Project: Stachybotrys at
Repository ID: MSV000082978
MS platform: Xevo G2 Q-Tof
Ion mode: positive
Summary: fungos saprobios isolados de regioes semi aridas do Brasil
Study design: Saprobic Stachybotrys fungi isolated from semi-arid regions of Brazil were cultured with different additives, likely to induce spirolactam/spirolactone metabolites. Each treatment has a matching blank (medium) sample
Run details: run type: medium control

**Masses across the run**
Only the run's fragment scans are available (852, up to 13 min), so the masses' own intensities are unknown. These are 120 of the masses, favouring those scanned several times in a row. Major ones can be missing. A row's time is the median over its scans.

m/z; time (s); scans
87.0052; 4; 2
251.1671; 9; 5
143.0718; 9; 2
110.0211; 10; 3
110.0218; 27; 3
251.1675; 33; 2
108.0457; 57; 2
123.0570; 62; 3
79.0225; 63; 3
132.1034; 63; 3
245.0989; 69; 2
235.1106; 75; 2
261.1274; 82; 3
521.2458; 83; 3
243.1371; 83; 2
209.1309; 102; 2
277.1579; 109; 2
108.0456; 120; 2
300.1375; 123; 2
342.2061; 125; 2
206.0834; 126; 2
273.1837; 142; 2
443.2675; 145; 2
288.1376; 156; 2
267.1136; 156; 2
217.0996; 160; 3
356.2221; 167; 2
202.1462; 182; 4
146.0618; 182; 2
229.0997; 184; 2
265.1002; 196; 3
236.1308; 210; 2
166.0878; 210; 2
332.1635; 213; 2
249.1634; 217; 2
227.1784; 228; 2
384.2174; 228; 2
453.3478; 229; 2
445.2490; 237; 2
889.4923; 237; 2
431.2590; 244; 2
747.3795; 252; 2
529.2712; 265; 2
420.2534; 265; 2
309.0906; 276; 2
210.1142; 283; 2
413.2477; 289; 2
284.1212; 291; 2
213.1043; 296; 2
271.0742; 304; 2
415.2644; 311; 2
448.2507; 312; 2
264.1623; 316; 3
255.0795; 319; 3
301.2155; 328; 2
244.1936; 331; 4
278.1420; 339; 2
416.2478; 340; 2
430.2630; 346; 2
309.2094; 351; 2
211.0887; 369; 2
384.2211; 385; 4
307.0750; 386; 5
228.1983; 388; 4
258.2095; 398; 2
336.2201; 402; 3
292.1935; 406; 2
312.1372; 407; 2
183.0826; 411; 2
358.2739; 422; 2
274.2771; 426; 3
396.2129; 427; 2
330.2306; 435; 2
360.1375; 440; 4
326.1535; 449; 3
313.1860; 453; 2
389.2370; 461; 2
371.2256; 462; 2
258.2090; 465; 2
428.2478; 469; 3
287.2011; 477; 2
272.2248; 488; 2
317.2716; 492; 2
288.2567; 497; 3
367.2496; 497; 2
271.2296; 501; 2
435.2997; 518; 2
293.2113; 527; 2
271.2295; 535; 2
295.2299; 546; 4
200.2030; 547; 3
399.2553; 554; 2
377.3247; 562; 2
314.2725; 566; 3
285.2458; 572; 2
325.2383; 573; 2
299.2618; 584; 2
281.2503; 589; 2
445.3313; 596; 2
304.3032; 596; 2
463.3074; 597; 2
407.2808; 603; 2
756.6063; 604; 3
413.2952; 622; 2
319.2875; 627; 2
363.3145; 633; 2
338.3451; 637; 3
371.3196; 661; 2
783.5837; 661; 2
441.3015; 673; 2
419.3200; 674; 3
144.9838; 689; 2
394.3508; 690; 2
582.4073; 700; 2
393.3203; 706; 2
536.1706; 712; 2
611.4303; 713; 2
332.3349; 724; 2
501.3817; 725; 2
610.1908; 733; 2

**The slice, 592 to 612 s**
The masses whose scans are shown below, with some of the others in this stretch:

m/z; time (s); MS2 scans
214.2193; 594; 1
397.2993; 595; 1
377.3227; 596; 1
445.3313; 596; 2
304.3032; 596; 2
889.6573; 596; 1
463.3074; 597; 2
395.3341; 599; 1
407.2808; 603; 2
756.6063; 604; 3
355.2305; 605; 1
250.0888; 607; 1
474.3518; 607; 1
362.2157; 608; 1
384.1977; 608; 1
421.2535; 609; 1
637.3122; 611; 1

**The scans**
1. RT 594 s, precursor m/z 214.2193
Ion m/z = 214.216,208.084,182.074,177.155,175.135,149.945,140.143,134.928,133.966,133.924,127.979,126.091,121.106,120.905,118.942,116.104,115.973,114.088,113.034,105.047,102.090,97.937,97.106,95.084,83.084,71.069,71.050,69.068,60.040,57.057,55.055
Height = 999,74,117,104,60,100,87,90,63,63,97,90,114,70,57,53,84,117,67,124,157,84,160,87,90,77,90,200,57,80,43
No formula scored well. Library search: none.

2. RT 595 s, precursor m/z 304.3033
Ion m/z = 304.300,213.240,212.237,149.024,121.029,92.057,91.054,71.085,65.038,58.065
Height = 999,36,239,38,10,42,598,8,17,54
Benzododecinium, CCCCCCCCCCCC[N+](C)(C)Cc1ccccc1 or a close isomer (C21H38N, [M]+). Confidence 0.95. Class: Benzene and substituted derivatives.
Assigned peaks: 58.065 C3H8N+; 91.054 C7H7+; 212.237 C14H30N+ (C7H8 lost); 304.300 precursor

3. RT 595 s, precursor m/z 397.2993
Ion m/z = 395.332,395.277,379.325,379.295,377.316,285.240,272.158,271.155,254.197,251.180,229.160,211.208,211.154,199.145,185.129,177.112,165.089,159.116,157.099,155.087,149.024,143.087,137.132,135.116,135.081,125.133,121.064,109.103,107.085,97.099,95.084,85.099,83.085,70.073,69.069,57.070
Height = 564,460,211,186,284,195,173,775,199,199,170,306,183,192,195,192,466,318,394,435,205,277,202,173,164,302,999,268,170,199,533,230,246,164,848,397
Tentative composition C23H41O5+.

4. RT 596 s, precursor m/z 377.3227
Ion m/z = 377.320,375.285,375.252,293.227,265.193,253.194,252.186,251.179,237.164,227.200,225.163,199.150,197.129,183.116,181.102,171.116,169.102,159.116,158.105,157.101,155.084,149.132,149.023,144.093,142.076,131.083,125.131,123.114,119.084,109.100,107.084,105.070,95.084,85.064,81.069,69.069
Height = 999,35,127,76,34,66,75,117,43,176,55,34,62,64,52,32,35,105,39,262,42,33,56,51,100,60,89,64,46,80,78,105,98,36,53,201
Tentative composition C28H41+. Confidence 0.61.
Assigned peaks: 69.069 C5H9+; 81.069 C6H9+; 105.070 C8H9+; 107.084 C8H11+; 125.131 C9H17+; 144.093 C11H12+•; 149.132 C11H17+; 157.101 C12H13+; 159.116 C12H15+; 169.102 C13H13+; 171.116 C13H15+; 181.102 C14H13+; 183.116 C14H15+; 225.163 C17H21+; 237.164 C18H21+; 251.179 C19H23+; 252.186 C19H24+•; 253.194 C19H25+; 265.193 C20H25+; 293.227 C22H29+ (C6H12 lost); 377.320 precursor

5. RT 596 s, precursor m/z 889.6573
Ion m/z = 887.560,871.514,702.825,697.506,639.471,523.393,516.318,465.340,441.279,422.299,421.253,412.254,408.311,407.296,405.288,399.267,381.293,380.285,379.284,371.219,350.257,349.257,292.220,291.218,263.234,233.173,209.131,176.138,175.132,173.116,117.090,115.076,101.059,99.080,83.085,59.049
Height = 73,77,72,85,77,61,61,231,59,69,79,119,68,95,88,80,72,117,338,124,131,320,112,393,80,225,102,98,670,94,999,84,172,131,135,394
[M+H]+ of C45H92O16, probably CC(O)COC(C)COC(C)COC(C)COC(C)COC(C)COC(C)COC(C)COC(C)COC(C)COC(C)COC(C)COC(C)COC(C)COC(C)CO. Confidence 0.71.
Structure candidates for C45H92O16 [M+H]+, most likely first: 0.71 CC(O)COC(C)COC(C)COC(C)COC(C)COC(C)COC(C)COC(C)COC(C)COC(C)COC(C)COC(C)COC(C)COC(C)COC(C)CO; 0.29 something else
Assigned peaks: 59.049 C3H7O+; 83.085 C6H11+; 99.080 C6H11O+; 101.059 C5H9O2+; 115.076 C6H11O2+; 117.090 C6H13O2+; 173.116 C9H17O3+; 175.132 C9H19O3+; 209.131 C16H17+; 233.173 C12H25O4+; 349.257 C18H37O6+; 371.219 C23H31O4+; 379.284 C23H39O4+; 399.267 C29H35O+; 407.296 C28H39O2+; 421.253 C31H33O+; 441.279 C31H37O2+; 465.340 C24H49O8+; 639.471 C33H67O11+; 697.506 C36H73O12+

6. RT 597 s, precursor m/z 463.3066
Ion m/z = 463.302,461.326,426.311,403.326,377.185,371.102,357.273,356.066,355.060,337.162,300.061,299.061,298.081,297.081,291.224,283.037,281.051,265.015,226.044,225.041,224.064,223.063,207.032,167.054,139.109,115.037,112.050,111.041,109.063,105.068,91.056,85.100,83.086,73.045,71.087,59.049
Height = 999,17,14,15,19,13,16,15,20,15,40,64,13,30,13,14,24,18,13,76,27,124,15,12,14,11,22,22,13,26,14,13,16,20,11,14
Small ions: 83.086 C6H11+, 59.049 C3H7O+. No formula scored well. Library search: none.

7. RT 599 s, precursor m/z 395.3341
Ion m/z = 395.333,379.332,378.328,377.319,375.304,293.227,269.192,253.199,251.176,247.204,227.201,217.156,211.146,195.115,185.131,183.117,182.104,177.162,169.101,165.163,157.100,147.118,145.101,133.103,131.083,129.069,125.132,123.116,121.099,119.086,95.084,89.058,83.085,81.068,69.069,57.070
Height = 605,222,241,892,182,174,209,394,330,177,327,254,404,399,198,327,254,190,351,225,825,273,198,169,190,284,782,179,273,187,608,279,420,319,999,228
Composition C28H43O+; not identified further. Confidence 0.96.
Structure candidates for C28H42O [M+H]+, most likely first: 0.14 dehydroergosterol, CC(C)C(C)C=CC(C)C1CCC2C3=CC=C4CC(O)CCC4(C)C3=CCC21C; 0.08 CC(C)=C(C)C=CC(C)C1CCC2C3=CC=C4CCCC(O)C4(C)C3CCC21C; 0.08 Cc1c2c(cc3c1CCC1(C)C3CCC1C(C)C=CC(C)C(C)C)CCC(O)C2; 0.70 something else
Assigned peaks: 57.070 C4H9+; 69.069 C5H9+; 83.085 C6H11+; 119.086 C9H11+; 123.116 C9H15+; 125.132 C9H17+; 129.069 C10H9+; 145.101 C11H13+; 157.100 C12H13+; 165.163 C12H21+; 169.101 C13H13+; 177.162 C13H21+; 183.117 C14H15+; 195.115 C15H15+; 247.204 C17H27O+; 293.227 C22H29+; 377.319 C28H41+ (H2O lost); 378.328 C28H42+•; 395.333 precursor

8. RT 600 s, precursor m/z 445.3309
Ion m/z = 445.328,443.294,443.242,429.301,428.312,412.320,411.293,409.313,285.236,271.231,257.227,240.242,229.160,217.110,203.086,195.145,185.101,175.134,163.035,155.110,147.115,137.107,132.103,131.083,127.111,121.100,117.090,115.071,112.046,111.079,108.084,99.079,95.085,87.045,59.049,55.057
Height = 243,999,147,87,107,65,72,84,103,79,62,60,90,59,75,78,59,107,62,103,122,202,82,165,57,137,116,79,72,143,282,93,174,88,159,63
Small ions: 137.107 C8H13N2+, 95.085 C7H11+, 87.045 C4H7O2+, 59.049 C3H7O+. No formula scored well. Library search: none.

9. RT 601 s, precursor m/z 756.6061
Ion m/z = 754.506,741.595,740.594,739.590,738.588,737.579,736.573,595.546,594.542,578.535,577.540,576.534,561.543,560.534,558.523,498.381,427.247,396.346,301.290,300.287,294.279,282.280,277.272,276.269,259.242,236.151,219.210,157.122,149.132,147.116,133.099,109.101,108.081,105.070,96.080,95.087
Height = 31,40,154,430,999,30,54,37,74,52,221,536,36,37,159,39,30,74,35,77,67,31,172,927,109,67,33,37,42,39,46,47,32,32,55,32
Ion C43H82NO9+, likely [M+H]+ of C43H81NO9; structure open. Confidence 0.98. Class: Sphingolipids.
Assigned peaks: 96.080 C6H10N+; 109.101 C8H13+; 149.132 C11H17+; 259.242 C19H31+; 276.269 C19H34N+; 294.279 C19H36NO+; 396.346 C24H46NO3+; 558.523 C37H68NO2+; 576.534 C37H70NO3+; 594.542 C37H72NO4+; 738.588 C43H80NO8+ (H2O lost)

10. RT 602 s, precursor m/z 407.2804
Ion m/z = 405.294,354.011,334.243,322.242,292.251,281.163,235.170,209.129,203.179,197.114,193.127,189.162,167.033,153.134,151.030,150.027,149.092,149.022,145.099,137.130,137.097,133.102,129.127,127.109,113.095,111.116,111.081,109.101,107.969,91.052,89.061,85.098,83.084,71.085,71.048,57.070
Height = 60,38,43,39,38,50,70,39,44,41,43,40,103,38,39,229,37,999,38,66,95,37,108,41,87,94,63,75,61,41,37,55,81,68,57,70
Small ions: 137.097 C9H13O+, 111.116 C8H15+, 111.081 C7H11O+, 109.101 C8H13+, 83.084 C6H11+, 71.085 C5H11+, 57.070 C4H9+. No formula scored well. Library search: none.

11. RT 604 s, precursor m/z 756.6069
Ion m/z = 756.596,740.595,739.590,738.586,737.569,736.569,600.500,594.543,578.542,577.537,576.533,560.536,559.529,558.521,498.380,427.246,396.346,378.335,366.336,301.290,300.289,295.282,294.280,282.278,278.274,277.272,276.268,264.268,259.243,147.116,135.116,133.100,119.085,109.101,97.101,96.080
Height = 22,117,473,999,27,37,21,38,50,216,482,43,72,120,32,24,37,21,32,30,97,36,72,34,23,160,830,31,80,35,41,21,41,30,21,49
Ion C43H82NO9+, likely [M+H]+ of C43H81NO9; structure open. Confidence 0.99. Class: Sphingolipids.
Assigned peaks: 96.080 C6H10N+; 119.085 C9H11+; 135.116 C10H15+; 259.243 C19H31+; 276.268 C19H34N+; 294.280 C19H36NO+; 300.289 C18H38NO2+; 559.529 C34H71O5+; 560.536 C37H70NO2+; 576.533 C37H70NO3+; 738.586 C43H80NO8+ (H2O lost); 756.596 precursor

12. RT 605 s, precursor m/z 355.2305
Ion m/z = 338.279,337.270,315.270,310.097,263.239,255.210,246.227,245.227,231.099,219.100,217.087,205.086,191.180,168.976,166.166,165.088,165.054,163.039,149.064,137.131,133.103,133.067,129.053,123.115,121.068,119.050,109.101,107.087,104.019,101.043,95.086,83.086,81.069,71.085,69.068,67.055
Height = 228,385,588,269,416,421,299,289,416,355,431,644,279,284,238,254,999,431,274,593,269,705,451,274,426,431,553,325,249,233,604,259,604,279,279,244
Tentative composition C23H31O3+.

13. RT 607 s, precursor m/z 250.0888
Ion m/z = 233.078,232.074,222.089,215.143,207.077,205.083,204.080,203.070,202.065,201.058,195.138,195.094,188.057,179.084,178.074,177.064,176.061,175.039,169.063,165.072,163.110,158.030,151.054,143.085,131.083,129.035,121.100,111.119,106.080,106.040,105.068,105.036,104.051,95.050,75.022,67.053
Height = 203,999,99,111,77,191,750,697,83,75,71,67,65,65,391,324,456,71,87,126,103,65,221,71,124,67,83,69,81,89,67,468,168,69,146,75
Losses from the precursor: H2O to 232.074, CH2O2 to 204.080. Small ions: 143.085 C11H11+, 121.100 C9H13+, 95.050 C6H7O+. No formula scored well. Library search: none.

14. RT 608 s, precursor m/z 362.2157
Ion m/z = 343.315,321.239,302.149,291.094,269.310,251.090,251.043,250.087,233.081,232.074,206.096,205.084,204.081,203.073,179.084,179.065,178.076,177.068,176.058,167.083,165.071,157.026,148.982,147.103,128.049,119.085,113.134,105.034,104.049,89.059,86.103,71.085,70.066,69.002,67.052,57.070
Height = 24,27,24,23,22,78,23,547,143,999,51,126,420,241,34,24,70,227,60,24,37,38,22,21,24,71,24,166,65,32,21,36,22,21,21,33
Best structure, with high confidence: Octocrylene, CCCCC(CC)COC(=O)C(C#N)=C(c1ccccc1)c1ccccc1 (C24H27NO2, [M+H]+). Confidence 0.94. Class: Benzene and substituted derivatives.
Structure candidates for C24H27NO2 [M+H]+, most likely first: 0.94 Octocrylene, CCCCC(CC)COC(=O)C(C#N)=C(c1ccccc1)c1ccccc1; 0.06 something else
Assigned peaks: 104.049 C7H6N+; 105.034 C7H5O+; 119.085 C9H11+; 177.068 C14H9+; 203.073 C15H9N+•; 204.081 C15H10N+ (*C(C#N)=C(c1ccccc1)c1ccccc1); 206.096 C15H12N+ (*C(C#N)=C(c1ccccc1)c1ccccc1); 232.074 C16H10NO+ (*C(=O)C(C#N)=C(c1ccccc1)c1ccccc1); 250.087 C16H12NO2+ (*OC(=O)C(C#N)=C(c1ccccc1)c1ccccc1)

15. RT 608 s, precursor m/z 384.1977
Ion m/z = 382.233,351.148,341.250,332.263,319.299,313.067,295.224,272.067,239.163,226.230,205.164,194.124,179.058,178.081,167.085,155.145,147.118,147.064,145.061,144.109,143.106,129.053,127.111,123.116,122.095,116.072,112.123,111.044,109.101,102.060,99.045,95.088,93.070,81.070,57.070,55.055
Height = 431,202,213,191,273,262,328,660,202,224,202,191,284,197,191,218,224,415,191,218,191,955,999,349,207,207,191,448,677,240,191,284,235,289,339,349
Elutes with scan 14, and the two masses fit one molecule, C24H27NO2, as [M+H]+ there and [M+Na]+ here. The ion is then C24H27NNaO2+.

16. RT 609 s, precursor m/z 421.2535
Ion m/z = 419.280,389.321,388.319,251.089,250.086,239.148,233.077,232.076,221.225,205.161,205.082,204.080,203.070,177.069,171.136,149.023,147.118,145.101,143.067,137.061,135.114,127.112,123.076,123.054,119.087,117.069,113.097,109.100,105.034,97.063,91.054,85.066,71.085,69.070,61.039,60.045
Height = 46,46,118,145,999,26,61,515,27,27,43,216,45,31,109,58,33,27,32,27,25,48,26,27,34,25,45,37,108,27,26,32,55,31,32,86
Small ions: 71.085 C5H11+, 60.045 C2H6NO+. No formula scored well. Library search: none.

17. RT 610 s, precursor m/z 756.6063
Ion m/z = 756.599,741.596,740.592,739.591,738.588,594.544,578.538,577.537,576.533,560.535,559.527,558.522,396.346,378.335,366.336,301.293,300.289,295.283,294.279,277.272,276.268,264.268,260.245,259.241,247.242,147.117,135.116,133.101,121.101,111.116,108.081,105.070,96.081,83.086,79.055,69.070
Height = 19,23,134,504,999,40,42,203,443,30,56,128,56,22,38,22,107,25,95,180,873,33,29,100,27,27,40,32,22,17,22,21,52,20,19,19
Ion C43H82NO9+, likely [M+H]+ of C43H81NO9; structure open. Confidence 0.99. Class: Sphingolipids.
Assigned peaks: 96.081 C6H10N+; 135.116 C10H15+; 259.241 C19H31+; 276.268 C19H34N+; 294.279 C19H36NO+; 300.289 C18H38NO2+; 396.346 C24H46NO3+; 558.522 C37H68NO2+; 576.533 C37H70NO3+; 594.544 C37H72NO4+; 738.588 C43H80NO8+ (H2O lost); 739.591 C43H81NO8+•; 756.599 precursor

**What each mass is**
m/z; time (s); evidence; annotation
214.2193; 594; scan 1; no label
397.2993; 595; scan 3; tentatively C23H41O5+
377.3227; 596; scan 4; tentatively C28H41+
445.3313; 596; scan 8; no label
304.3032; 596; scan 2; Benzododecinium or an isomer, C21H38N [M]+, usually a lab contaminant
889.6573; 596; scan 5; likely CC(O)COC(C)COC(C)COC(C)COC(C)COC(C)COC(C)COC(C)COC(C)COC(C)COC(C)COC(C)COC(C)COC(C)COC(C)CO, C45H92O16 [M+H]+, usually a lab contaminant
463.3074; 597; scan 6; no label
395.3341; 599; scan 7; C28H43O+
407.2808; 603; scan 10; no label
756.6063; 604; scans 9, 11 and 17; probably C43H81NO9 [M+H]+
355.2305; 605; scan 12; tentatively C23H31O3+
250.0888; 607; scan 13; no label
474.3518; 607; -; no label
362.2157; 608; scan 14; Octocrylene, C24H27NO2 [M+H]+, usually a lab contaminant
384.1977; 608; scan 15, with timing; probably [M+Na]+ of the molecule that gives 362.2157 (Octocrylene), usually a lab contaminant
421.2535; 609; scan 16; no label
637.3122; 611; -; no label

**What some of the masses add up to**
- At 608 s, 2 masses probably come from one molecule, Octocrylene (C24H27NO2), usually a lab contaminant: 362.2157 [M+H]+ and 384.1977 [M+Na]+.